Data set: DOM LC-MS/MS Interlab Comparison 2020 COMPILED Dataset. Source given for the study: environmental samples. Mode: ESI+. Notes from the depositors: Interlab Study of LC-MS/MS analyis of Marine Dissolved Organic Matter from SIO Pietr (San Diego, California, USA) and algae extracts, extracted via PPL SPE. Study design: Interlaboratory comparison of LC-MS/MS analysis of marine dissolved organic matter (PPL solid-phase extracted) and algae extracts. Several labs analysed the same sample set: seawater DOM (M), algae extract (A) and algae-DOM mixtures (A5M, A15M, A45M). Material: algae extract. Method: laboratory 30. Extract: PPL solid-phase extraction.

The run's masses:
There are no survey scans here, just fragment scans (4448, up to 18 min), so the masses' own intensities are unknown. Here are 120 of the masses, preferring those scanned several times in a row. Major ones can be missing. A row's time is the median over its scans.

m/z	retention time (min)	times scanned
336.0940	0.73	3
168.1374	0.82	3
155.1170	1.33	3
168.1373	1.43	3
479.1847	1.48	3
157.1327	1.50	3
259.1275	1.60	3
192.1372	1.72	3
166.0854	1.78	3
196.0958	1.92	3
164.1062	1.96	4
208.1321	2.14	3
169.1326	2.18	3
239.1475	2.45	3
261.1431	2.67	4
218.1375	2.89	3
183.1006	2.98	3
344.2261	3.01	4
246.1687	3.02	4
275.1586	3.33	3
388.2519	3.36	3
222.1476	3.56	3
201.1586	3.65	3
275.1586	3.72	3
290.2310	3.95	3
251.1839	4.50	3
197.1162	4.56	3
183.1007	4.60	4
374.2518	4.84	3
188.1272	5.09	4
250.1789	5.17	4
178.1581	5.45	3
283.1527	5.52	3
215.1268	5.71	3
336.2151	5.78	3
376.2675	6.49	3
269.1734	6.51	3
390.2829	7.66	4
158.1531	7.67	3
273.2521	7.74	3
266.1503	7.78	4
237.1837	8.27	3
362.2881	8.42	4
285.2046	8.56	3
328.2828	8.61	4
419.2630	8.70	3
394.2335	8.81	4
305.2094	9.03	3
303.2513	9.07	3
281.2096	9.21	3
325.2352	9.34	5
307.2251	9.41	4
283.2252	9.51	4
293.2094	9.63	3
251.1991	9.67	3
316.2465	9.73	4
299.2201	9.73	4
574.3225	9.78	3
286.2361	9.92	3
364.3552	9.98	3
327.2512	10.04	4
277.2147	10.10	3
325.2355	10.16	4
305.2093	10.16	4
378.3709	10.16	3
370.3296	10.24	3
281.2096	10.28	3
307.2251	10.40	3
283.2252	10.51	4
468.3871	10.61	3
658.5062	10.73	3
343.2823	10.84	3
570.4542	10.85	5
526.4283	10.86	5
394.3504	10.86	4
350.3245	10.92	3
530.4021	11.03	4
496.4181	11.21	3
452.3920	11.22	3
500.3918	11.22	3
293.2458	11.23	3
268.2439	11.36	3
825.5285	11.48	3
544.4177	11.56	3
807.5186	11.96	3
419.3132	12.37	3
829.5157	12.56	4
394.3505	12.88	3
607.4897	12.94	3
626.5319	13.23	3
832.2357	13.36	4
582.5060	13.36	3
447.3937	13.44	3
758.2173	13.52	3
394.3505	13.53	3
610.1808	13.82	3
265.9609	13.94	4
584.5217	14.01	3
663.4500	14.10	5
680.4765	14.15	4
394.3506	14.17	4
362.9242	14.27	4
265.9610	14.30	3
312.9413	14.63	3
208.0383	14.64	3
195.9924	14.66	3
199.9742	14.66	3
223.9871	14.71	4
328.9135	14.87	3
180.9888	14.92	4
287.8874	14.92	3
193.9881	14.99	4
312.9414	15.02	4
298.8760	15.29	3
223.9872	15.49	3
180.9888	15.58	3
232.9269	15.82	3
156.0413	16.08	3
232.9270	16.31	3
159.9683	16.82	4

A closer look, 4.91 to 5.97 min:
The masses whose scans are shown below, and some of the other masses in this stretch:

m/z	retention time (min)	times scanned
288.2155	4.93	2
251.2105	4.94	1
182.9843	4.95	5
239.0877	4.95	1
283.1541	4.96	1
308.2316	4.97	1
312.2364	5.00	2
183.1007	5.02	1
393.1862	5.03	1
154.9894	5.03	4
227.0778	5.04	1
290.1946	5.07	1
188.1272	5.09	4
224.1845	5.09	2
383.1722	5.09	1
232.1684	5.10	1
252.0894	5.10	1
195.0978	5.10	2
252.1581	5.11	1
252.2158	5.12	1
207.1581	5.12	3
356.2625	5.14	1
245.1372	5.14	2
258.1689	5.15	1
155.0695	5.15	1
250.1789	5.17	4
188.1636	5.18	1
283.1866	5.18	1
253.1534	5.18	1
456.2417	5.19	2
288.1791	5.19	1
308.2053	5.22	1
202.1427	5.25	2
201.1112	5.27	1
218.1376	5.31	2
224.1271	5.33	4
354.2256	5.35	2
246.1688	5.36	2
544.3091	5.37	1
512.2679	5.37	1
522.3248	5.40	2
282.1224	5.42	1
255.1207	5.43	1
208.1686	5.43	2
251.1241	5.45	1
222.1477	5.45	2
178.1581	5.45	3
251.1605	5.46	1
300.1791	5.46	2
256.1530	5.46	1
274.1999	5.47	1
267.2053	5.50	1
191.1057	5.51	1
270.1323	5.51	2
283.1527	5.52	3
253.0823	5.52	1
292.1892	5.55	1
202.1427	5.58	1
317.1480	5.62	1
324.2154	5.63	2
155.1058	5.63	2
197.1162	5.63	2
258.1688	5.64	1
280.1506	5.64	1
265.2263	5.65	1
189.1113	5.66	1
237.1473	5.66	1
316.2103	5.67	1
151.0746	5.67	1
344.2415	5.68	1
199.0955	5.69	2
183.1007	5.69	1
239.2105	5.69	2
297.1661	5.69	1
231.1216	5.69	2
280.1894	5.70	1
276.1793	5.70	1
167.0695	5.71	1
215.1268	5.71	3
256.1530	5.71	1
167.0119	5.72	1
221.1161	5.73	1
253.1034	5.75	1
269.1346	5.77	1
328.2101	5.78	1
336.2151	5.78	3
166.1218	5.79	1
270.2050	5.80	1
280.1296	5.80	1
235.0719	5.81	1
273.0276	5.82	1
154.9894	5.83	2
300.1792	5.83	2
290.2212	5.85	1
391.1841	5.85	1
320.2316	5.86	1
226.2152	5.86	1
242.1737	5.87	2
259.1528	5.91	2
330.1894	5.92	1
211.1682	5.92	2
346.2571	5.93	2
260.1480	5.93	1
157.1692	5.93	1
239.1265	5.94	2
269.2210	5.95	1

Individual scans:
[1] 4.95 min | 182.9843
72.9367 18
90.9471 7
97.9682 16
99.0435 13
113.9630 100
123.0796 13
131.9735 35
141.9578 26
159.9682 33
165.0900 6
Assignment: Likely inorganic or metal-containing ion.

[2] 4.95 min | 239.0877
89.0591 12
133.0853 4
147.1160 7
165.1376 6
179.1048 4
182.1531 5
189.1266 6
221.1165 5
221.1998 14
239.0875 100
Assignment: Tentative composition C10H16NaO5+. This ion alone may not settle the call.

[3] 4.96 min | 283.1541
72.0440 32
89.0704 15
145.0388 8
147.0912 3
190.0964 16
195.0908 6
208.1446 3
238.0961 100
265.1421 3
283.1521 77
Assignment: Likely formula C16H18N4O ([M+H]+, ion C16H19N4O+). Likely class: Benzene and substituted derivatives.
Peak assignments: 72.0440 = C3H6NO+; 89.0704 = C3H9N2O+ loss of C13H10N2; 145.0388 = C8H5N2O+ loss of C8H14N2; 190.0964 = C10H12N3O+ loss of C6H7N; 195.0908 = C13H11N2+ loss of C3H8N2O; 238.0961 = C14H12N3O+ loss of C2H7N; 283.1521 = C16H19N4O+ precursor
Ranked candidates for C16H18N4O [M+H]+: CN(C)C(=O)NC(=Nc1ccccc1)Nc1ccccc1 (in silico): 0.19; none of these: 0.81

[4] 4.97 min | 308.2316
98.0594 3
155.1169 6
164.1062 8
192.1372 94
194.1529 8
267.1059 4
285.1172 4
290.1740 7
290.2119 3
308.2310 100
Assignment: Tentative formulas, best first: C17H30N3O2+ 0.46. Low-mass fragments fit 164.1062 C10H14NO+, 155.1169 C8H15N2O+.

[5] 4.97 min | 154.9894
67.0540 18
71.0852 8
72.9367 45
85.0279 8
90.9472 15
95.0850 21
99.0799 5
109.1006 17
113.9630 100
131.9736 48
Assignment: Likely inorganic or metal-containing ion.

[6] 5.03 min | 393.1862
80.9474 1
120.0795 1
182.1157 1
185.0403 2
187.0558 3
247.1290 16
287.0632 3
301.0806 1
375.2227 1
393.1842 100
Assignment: Likely formula C19H30O7 ([M+Na]+, ion C19H30NaO7+). This scan alone may not settle the call.
Peak assignments: 185.0403 = C6H10NaO5+; 187.0558 = C6H12NaO5+; 247.1290 = C13H20NaO3+ loss of C6H10O4; 393.1842 = C19H30NaO7+ precursor

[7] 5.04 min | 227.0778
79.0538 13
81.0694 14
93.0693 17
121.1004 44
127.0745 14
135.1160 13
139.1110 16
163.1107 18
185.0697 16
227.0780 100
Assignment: Tentative composition C11H12N2NaO2+. This ion alone may not settle the call.

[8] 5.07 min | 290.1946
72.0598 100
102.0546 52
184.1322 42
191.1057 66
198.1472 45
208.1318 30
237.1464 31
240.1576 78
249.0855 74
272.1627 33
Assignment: Likely formula C14H27NO5 ([M+H]+, ion C14H28NO5+). This scan alone may not settle the call.
Peak assignments: 102.0546 = C4H8NO2+ loss of C10H20O3; 184.1322 = C10H18NO2+ loss of C4H10O3; 191.1057 = C12H15O2+; 198.1472 = C11H20NO2+ loss of C3H8O3; 208.1318 = C12H18NO2+; 237.1464 = C14H21O3+ loss of 2 H2O + NH3; 240.1576 = C13H22NO3+

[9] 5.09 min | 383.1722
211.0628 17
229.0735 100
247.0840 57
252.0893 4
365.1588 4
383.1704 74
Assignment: No annotation.

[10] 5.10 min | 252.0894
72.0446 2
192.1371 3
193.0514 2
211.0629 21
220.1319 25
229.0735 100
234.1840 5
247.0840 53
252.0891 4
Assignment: Likely metal adduct ion.

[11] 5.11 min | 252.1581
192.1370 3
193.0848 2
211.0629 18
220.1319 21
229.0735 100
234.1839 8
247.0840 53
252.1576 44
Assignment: Tentative composition C14H22NO3+. This ion alone may not settle the call. Much of the strong signal is not assigned to this ion.

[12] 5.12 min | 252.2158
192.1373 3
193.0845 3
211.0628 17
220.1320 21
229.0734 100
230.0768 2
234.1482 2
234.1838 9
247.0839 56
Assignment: Tentative composition C12H30NO4+. This ion alone may not settle the call. Much of the strong signal is not assigned to this ion.

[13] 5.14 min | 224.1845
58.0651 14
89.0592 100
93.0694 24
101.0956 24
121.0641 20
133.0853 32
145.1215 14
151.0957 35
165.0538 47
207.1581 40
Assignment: Triethylene glycol monobutyl ether, CCCCOCCOCCOCCO; C10H22O4, [M+NH4]+. No standard was run. Likely class: Organooxygen compounds.
Peak assignments: 89.0592 = C4H9O2+ (piece *CCOCCO); 93.0694 = C7H9+; 101.0956 = C6H13O+ (piece *CCOCCCC); 145.1215 = C8H17O2+ (piece *CCOCCOCCCC); 151.0957 = C6H15O4+ (piece *OCCOCCOCCO); 207.1581 = C10H23O4+ loss of NH3
Ranked candidates for C10H22O4 [M+NH4]+: Triethylene glycol monobutyl ether, CCCCOCCOCCOCCO: 0.94; none of these: 0.06

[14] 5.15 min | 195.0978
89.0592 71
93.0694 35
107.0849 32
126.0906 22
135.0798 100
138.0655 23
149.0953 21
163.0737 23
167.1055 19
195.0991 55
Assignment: Tentative composition C9H16NaO3+.
Peak assignments: 89.0592 = C4H9O2+ loss of C5H7NaO; 93.0694 = C7H9+; 107.0849 = C8H11+; 135.0798 = C9H11O+; 195.0991 = C9H16NaO3+ precursor

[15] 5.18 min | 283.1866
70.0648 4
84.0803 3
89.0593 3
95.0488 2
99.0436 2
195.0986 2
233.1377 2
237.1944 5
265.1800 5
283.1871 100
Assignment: Low-mass fragments fit 89.0593 C4H9O2+, 70.0648 C4H8N+.

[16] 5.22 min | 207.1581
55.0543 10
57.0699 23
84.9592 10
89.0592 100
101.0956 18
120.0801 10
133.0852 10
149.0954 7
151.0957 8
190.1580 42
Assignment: Comes out with scan 13, and together they fit one molecule, C10H22O4, as [M+NH4]+ there and [M+H]+ here. Without that clue: Low-mass fragments fit 151.0957 C6H15O4+, 133.0852 C6H13O3+, 120.0801 C8H10N+, 101.0956 C6H13O+, 89.0592 C4H9O2+, 57.0699 C4H9+.

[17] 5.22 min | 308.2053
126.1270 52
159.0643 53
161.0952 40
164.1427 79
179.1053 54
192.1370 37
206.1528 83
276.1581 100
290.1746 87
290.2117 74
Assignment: Tentative composition C14H30NO6+. This ion alone may not settle the call.
Peak assignments: 126.1270 = C8H16N+ loss of C6H14O6; 159.0643 = C7H11O4+; 161.0952 = C11H13O+; 164.1427 = C11H18N+; 179.1053 = C11H15O2+; 192.1370 = C12H18NO+; 206.1528 = C13H20NO+

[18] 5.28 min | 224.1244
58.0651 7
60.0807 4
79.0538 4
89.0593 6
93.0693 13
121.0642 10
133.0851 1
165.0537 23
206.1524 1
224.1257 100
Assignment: Tentative composition C10H19NNaO3+. This ion alone may not settle the call.
Peak assignments: 58.0651 = C3H8N+ loss of C7H11NaO3; 60.0807 = C3H10N+ loss of C7H9NaO3; 79.0538 = C6H7+; 89.0593 = C4H9O2+ loss of C6H10NNaO; 93.0693 = C7H9+; 121.0642 = C8H9O+; 133.0851 = C6H13O3+ loss of C4H6NNa; 224.1257 = C10H19NNaO3+ precursor

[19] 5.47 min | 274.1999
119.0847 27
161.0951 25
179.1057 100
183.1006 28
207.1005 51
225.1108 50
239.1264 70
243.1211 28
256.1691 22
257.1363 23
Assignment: Likely formula C14H24O4 ([M+NH4]+, ion C14H28NO4+).

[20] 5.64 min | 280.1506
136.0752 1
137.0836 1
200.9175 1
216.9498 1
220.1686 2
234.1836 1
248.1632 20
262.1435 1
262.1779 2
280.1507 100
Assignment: Composition C13H23NNaO4+; not identified further. This ion alone may not settle the call.

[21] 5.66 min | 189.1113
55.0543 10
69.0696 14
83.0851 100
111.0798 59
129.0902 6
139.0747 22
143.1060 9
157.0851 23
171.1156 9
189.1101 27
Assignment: Tentatively Suberic acid monomethyl ester, COC(=O)CCCCCCC(=O)O or a related isomer (C9H16O4, [M+H]+).
Peak assignments: 55.0543 = C4H7+ loss of C5H10O4; 69.0696 = C5H9+ loss of C4H8O4; 83.0851 = C6H11+ loss of C3H6O4; 111.0798 = C7H11O+ loss of C2H6O3; 129.0902 = C7H13O2+ loss of C2H4O2; 139.0747 = C8H11O2+; 143.1060 = C8H15O2+ loss of CH2O2; 157.0851 = C8H13O3+ loss of CH4O; 189.1101 = C9H17O4+ precursor
Ranked candidates for C9H16O4 [M+H]+: Suberic acid monomethyl ester, COC(=O)CCCCCCC(=O)O: 0.34; Azelaic acid, O=C(O)CCCCCCCC(=O)O: 0.10; none of these: 0.56

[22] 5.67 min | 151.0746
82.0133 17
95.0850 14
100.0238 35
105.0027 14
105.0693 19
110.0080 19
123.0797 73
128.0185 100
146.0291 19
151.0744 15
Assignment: Composition C9H11O2+; not identified further. Much of the strong signal is not assigned to this ion.

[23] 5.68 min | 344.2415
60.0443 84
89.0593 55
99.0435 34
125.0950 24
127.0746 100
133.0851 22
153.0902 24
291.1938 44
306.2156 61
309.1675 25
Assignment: Tentative composition C18H34NO5+.
Peak assignments: 99.0435 = C5H7O2+; 125.0950 = C8H13O+; 127.0746 = C7H11O2+; 153.0902 = C9H13O2+ loss of C9H21NO3; 291.1938 = C18H27O3+ loss of 2 H2O + NH3

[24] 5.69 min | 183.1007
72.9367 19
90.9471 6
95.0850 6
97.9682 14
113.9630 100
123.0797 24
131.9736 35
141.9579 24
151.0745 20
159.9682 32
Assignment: Likely inorganic or metal-containing ion.

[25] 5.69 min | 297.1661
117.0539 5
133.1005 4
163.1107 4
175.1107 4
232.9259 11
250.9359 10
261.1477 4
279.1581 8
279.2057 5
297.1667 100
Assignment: Low-mass fragments fit 133.1005 C10H13+, 117.0539 C5H9O3+.

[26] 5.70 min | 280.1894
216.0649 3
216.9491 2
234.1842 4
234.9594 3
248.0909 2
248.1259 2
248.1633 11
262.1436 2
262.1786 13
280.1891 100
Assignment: Likely formula C16H25NO3 ([M+H]+, ion C16H26NO3+).
Peak assignments: 234.1842 = C15H24NO+ loss of CH2O2; 248.1633 = C15H22NO2+ loss of CH4O; 262.1786 = C16H24NO2+ loss of H2O; 280.1891 = C16H26NO3+ precursor

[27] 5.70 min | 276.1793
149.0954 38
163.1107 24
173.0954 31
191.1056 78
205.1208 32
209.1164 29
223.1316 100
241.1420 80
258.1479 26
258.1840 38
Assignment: Likely formula C13H22O5 ([M+NH4]+, ion C13H26NO5+).
Peak assignments: 149.0954 = C10H13O+; 163.1107 = C11H15O+; 173.0954 = C12H13O+; 191.1056 = C12H15O2+; 205.1208 = C13H17O2+; 209.1164 = C12H17O3+; 223.1316 = C13H19O3+ loss of 2 H2O + NH3; 241.1420 = C13H21O4+ loss of H2O + NH3

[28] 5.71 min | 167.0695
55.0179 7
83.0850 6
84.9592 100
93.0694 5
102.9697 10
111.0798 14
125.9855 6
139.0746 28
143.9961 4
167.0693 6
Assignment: Composition C9H11O3+; not identified further. Much of the strong signal is not assigned to this ion.

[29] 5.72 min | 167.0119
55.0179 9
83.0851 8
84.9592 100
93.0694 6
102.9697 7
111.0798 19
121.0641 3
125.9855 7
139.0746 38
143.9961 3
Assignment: Likely inorganic or metal-containing ion. This scan alone may not settle the call.

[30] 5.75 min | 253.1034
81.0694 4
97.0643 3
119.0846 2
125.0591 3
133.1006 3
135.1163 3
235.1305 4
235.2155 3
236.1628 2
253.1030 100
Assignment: Likely formula C11H18O5 ([M+Na]+, ion C11H18NaO5+). This scan alone may not settle the call.
Peak assignments: 81.0694 = C6H9+ loss of C5H9NaO5; 97.0643 = C6H9O+ loss of C5H9NaO4; 119.0846 = C9H11+; 125.0591 = C7H9O2+ loss of C4H9NaO3; 133.1006 = C10H13+; 135.1163 = C10H15+ loss of CH3NaO5; 253.1030 = C11H18NaO5+ precursor

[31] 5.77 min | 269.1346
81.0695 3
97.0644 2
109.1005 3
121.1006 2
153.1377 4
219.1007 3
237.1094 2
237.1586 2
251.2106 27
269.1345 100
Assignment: Tentative composition C12H22NaO5+. This ion alone may not settle the call.

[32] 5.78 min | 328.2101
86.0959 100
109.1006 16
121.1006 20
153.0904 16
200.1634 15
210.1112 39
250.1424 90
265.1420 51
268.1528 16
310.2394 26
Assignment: Tentative composition C17H30NO5+.
Peak assignments: 109.1006 = C8H13+; 121.1006 = C9H13+; 153.0904 = C9H13O2+ loss of C8H17NO3; 200.1634 = C11H22NO2+ loss of C6H8O3; 210.1112 = C11H16NO3+ loss of C6H14O2; 250.1424 = C14H20NO3+; 265.1420 = C15H21O4+; 268.1528 = C14H22NO4+ loss of C3H8O

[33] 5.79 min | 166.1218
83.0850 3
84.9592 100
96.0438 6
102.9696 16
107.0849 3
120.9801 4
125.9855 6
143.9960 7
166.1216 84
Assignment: Tentative composition C10H16NO+. Much of the strong signal is not assigned to this ion.

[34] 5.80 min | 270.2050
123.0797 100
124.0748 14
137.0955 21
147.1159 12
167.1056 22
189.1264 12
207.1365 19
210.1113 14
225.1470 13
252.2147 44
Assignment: Tentative composition C15H28NO3+.
Peak assignments: 123.0797 = C8H11O+ loss of C7H17NO2; 137.0955 = C9H13O+ loss of C6H15NO2; 147.1159 = C11H15+; 167.1056 = C10H15O2+ loss of C5H13NO; 189.1264 = C13H17O+; 207.1365 = C13H19O2+; 225.1470 = C13H21O3+ loss of C2H7N

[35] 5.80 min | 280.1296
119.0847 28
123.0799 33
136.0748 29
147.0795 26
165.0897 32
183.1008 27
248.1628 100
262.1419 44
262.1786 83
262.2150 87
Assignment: Composition C13H23KNO3+; not identified further. This ion alone may not settle the call.

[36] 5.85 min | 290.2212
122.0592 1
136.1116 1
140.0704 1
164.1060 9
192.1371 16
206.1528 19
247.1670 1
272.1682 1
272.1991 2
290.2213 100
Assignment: Tentative formulas, best first: C17H28N3O+ 0.88. Top candidate: [M+H]+ of C17H27N3O. Assuming C17H28N3O+: assigned ions: 206.1528 C13H20NO+, 192.1371 C12H18NO+, 164.1060 C10H14NO+, 122.0592 C7H8NO+.

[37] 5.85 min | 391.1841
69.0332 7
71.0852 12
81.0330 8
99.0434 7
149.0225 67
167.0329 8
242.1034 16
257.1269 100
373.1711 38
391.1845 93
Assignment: Likely formula C20H26N2O6 ([M+H]+, ion C20H27N2O6+).
Peak assignments: 69.0332 = C4H5O+; 71.0852 = C5H11+; 81.0330 = C5H5O+; 99.0434 = C5H7O2+; 149.0225 = C8H5O3+; 167.0329 = C8H7O4+; 242.1034 = C14H14N2O2+•; 257.1269 = C15H17N2O2+ loss of C5H10O4; 391.1845 = C20H27N2O6+ precursor

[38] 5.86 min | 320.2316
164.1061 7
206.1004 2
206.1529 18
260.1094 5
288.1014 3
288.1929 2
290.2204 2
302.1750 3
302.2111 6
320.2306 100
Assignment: Losses from the precursor: CH2O to 290.2204. Low-mass fragments fit 164.1061 C10H14NO+.

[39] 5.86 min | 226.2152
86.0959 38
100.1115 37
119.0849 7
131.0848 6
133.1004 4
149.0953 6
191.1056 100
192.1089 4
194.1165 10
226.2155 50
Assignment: Low-mass fragments fit 100.1115 C6H14N+, 86.0959 C5H12N+.

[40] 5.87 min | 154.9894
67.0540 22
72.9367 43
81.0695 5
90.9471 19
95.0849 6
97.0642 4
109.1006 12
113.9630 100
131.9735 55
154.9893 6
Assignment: Likely iron adduct ion: FeC4H7N2O+.

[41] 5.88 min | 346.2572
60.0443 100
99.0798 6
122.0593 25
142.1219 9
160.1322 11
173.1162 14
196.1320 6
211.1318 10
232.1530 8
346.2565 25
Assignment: Likely formula C18H35NO5 ([M+H]+, ion C18H36NO5+). This scan alone may not settle the call.
Peak assignments: 60.0443 = C2H6NO+; 99.0798 = C6H11O+; 122.0593 = C7H8NO+; 142.1219 = C8H16NO+; 160.1322 = C8H18NO2+ loss of C10H18O3; 173.1162 = C9H17O3+ loss of C9H19NO2; 232.1530 = C11H22NO4+ loss of C7H14O; 346.2565 = C18H36NO5+ precursor

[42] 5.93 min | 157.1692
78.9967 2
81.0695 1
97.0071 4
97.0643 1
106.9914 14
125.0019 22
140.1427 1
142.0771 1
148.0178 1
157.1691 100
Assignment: Low-mass fragments fit 140.1427 C9H18N+.

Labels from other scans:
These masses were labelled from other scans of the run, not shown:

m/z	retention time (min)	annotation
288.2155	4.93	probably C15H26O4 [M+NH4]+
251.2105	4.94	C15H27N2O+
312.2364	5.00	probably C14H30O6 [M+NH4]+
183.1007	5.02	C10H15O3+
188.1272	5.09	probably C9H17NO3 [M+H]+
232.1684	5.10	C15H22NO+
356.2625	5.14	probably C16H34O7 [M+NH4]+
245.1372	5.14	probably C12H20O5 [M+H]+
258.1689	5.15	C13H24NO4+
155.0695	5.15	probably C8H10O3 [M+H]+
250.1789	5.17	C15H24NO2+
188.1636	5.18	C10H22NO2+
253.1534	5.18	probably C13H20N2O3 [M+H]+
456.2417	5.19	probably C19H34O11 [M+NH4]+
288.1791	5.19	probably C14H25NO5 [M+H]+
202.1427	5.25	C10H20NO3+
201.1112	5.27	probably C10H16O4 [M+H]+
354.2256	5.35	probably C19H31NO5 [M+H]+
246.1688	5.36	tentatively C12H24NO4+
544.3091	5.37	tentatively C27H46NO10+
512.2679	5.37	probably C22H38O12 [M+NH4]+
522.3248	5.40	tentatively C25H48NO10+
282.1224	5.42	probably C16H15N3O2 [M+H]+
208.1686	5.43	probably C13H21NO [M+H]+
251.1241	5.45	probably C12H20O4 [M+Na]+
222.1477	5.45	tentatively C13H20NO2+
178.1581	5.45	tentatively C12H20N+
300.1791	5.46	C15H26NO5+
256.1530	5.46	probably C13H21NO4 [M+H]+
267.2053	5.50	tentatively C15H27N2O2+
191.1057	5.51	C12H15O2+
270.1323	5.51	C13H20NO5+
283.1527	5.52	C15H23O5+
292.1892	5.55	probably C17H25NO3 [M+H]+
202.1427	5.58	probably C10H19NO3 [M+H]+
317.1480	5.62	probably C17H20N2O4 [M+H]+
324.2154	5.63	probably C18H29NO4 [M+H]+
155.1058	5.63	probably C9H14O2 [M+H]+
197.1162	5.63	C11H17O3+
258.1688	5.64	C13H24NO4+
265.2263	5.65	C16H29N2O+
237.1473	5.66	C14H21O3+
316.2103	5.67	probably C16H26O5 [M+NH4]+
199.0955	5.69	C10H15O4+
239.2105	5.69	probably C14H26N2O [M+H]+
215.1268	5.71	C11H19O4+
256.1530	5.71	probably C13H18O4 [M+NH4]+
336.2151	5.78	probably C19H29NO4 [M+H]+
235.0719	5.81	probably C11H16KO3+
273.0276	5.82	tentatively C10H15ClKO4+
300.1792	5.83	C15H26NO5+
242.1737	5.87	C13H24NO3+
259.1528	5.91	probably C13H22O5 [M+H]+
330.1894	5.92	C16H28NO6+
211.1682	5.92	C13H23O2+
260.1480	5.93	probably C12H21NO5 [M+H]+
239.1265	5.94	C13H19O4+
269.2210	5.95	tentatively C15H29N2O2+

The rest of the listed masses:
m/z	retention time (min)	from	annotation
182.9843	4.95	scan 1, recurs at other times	probably an inorganic or metal-containing ion (perhaps background, or a peak's tail)
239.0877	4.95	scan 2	tentatively C10H16NaO5+
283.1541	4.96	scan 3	probably C16H18N4O [M+H]+
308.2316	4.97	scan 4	unknown
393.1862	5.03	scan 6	probably C19H30O7 [M+Na]+
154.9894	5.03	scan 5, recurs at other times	probably an inorganic or metal-containing ion (perhaps background, or a peak's tail)
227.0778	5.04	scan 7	tentatively C11H12N2NaO2+
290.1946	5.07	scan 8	probably C14H27NO5 [M+H]+
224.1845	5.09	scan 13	Triethylene glycol monobutyl ether, C10H22O4 [M+NH4]+, usually a lab contaminant
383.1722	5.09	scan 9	unknown
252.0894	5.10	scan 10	probably a metal adduct ion
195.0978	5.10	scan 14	tentatively C9H16NaO3+
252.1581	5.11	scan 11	tentatively C14H22NO3+ (the spectrum may be mixed)
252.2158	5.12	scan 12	tentatively C12H30NO4+ (the spectrum may be mixed)
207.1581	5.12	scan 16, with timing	probably [M+H]+ of the molecule that gives 224.1845 (Triethylene glycol monobutyl ether), usually a lab contaminant
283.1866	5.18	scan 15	unknown
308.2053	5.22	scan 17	tentatively C14H30NO6+
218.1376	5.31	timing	probably [M+NH4]+ of the molecule that gives 201.1112 (C10H16O4)
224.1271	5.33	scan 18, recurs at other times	tentatively C10H19NNaO3+ (perhaps background, or a peak's tail)
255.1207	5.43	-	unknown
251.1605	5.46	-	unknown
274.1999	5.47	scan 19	probably C14H24O4 [M+NH4]+
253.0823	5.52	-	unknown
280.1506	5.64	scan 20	probably C13H23NNaO4+
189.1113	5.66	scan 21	tentatively Suberic acid monomethyl ester or an isomer, C9H16O4 [M+H]+
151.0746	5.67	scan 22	probably C9H11O2+ (the spectrum may be mixed)
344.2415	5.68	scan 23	tentatively C18H34NO5+
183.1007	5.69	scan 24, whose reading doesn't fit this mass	unknown
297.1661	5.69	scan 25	unknown
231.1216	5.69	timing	probably [M+H]+ of the molecule that gives 253.1034 (C11H18O5)
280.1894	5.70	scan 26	probably C16H25NO3 [M+H]+
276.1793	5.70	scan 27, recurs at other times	probably C13H22O5 [M+NH4]+ (perhaps background, or a peak's tail)
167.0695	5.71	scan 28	probably C9H11O3+ (the spectrum may be mixed)
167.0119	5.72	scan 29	probably an inorganic or metal-containing ion
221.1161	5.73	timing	probably [M+H-H2O]+ of the molecule that gives 256.1530 (C13H18O4)
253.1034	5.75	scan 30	probably C11H18O5 [M+Na]+
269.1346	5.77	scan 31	tentatively C12H22NaO5+
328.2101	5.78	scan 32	tentatively C17H30NO5+
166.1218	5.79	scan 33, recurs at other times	tentatively C10H16NO+ (the spectrum may be mixed) (perhaps background, or a peak's tail)
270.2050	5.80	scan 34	tentatively C15H28NO3+
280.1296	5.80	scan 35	probably C13H23KNO3+
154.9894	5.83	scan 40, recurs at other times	probably an iron adduct ion (perhaps background, or a peak's tail)
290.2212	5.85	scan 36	unknown
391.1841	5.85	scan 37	probably C20H26N2O6 [M+H]+
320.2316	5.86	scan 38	unknown
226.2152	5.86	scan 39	unknown
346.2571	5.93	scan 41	probably C18H35NO5 [M+H]+
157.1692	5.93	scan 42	unknown

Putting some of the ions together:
- At 5.09 min, 2 masses probably come from one molecule, Triethylene glycol monobutyl ether (C10H22O4), usually a lab contaminant: 224.1845 [M+NH4]+ and 207.1581 [M+H]+.
- At 5.27 min, 2 masses probably come from one molecule, C10H16O4: 201.1112 [M+H]+ and 218.1376 [M+NH4]+.
- At 5.71 min, 2 masses probably come from one molecule, C13H18O4: 256.1530 [M+NH4]+ and 221.1161 [M+H-H2O]+.
- At 5.75 min, 2 masses probably come from one molecule, C11H18O5: 253.1034 [M+Na]+ and 231.1216 [M+H]+.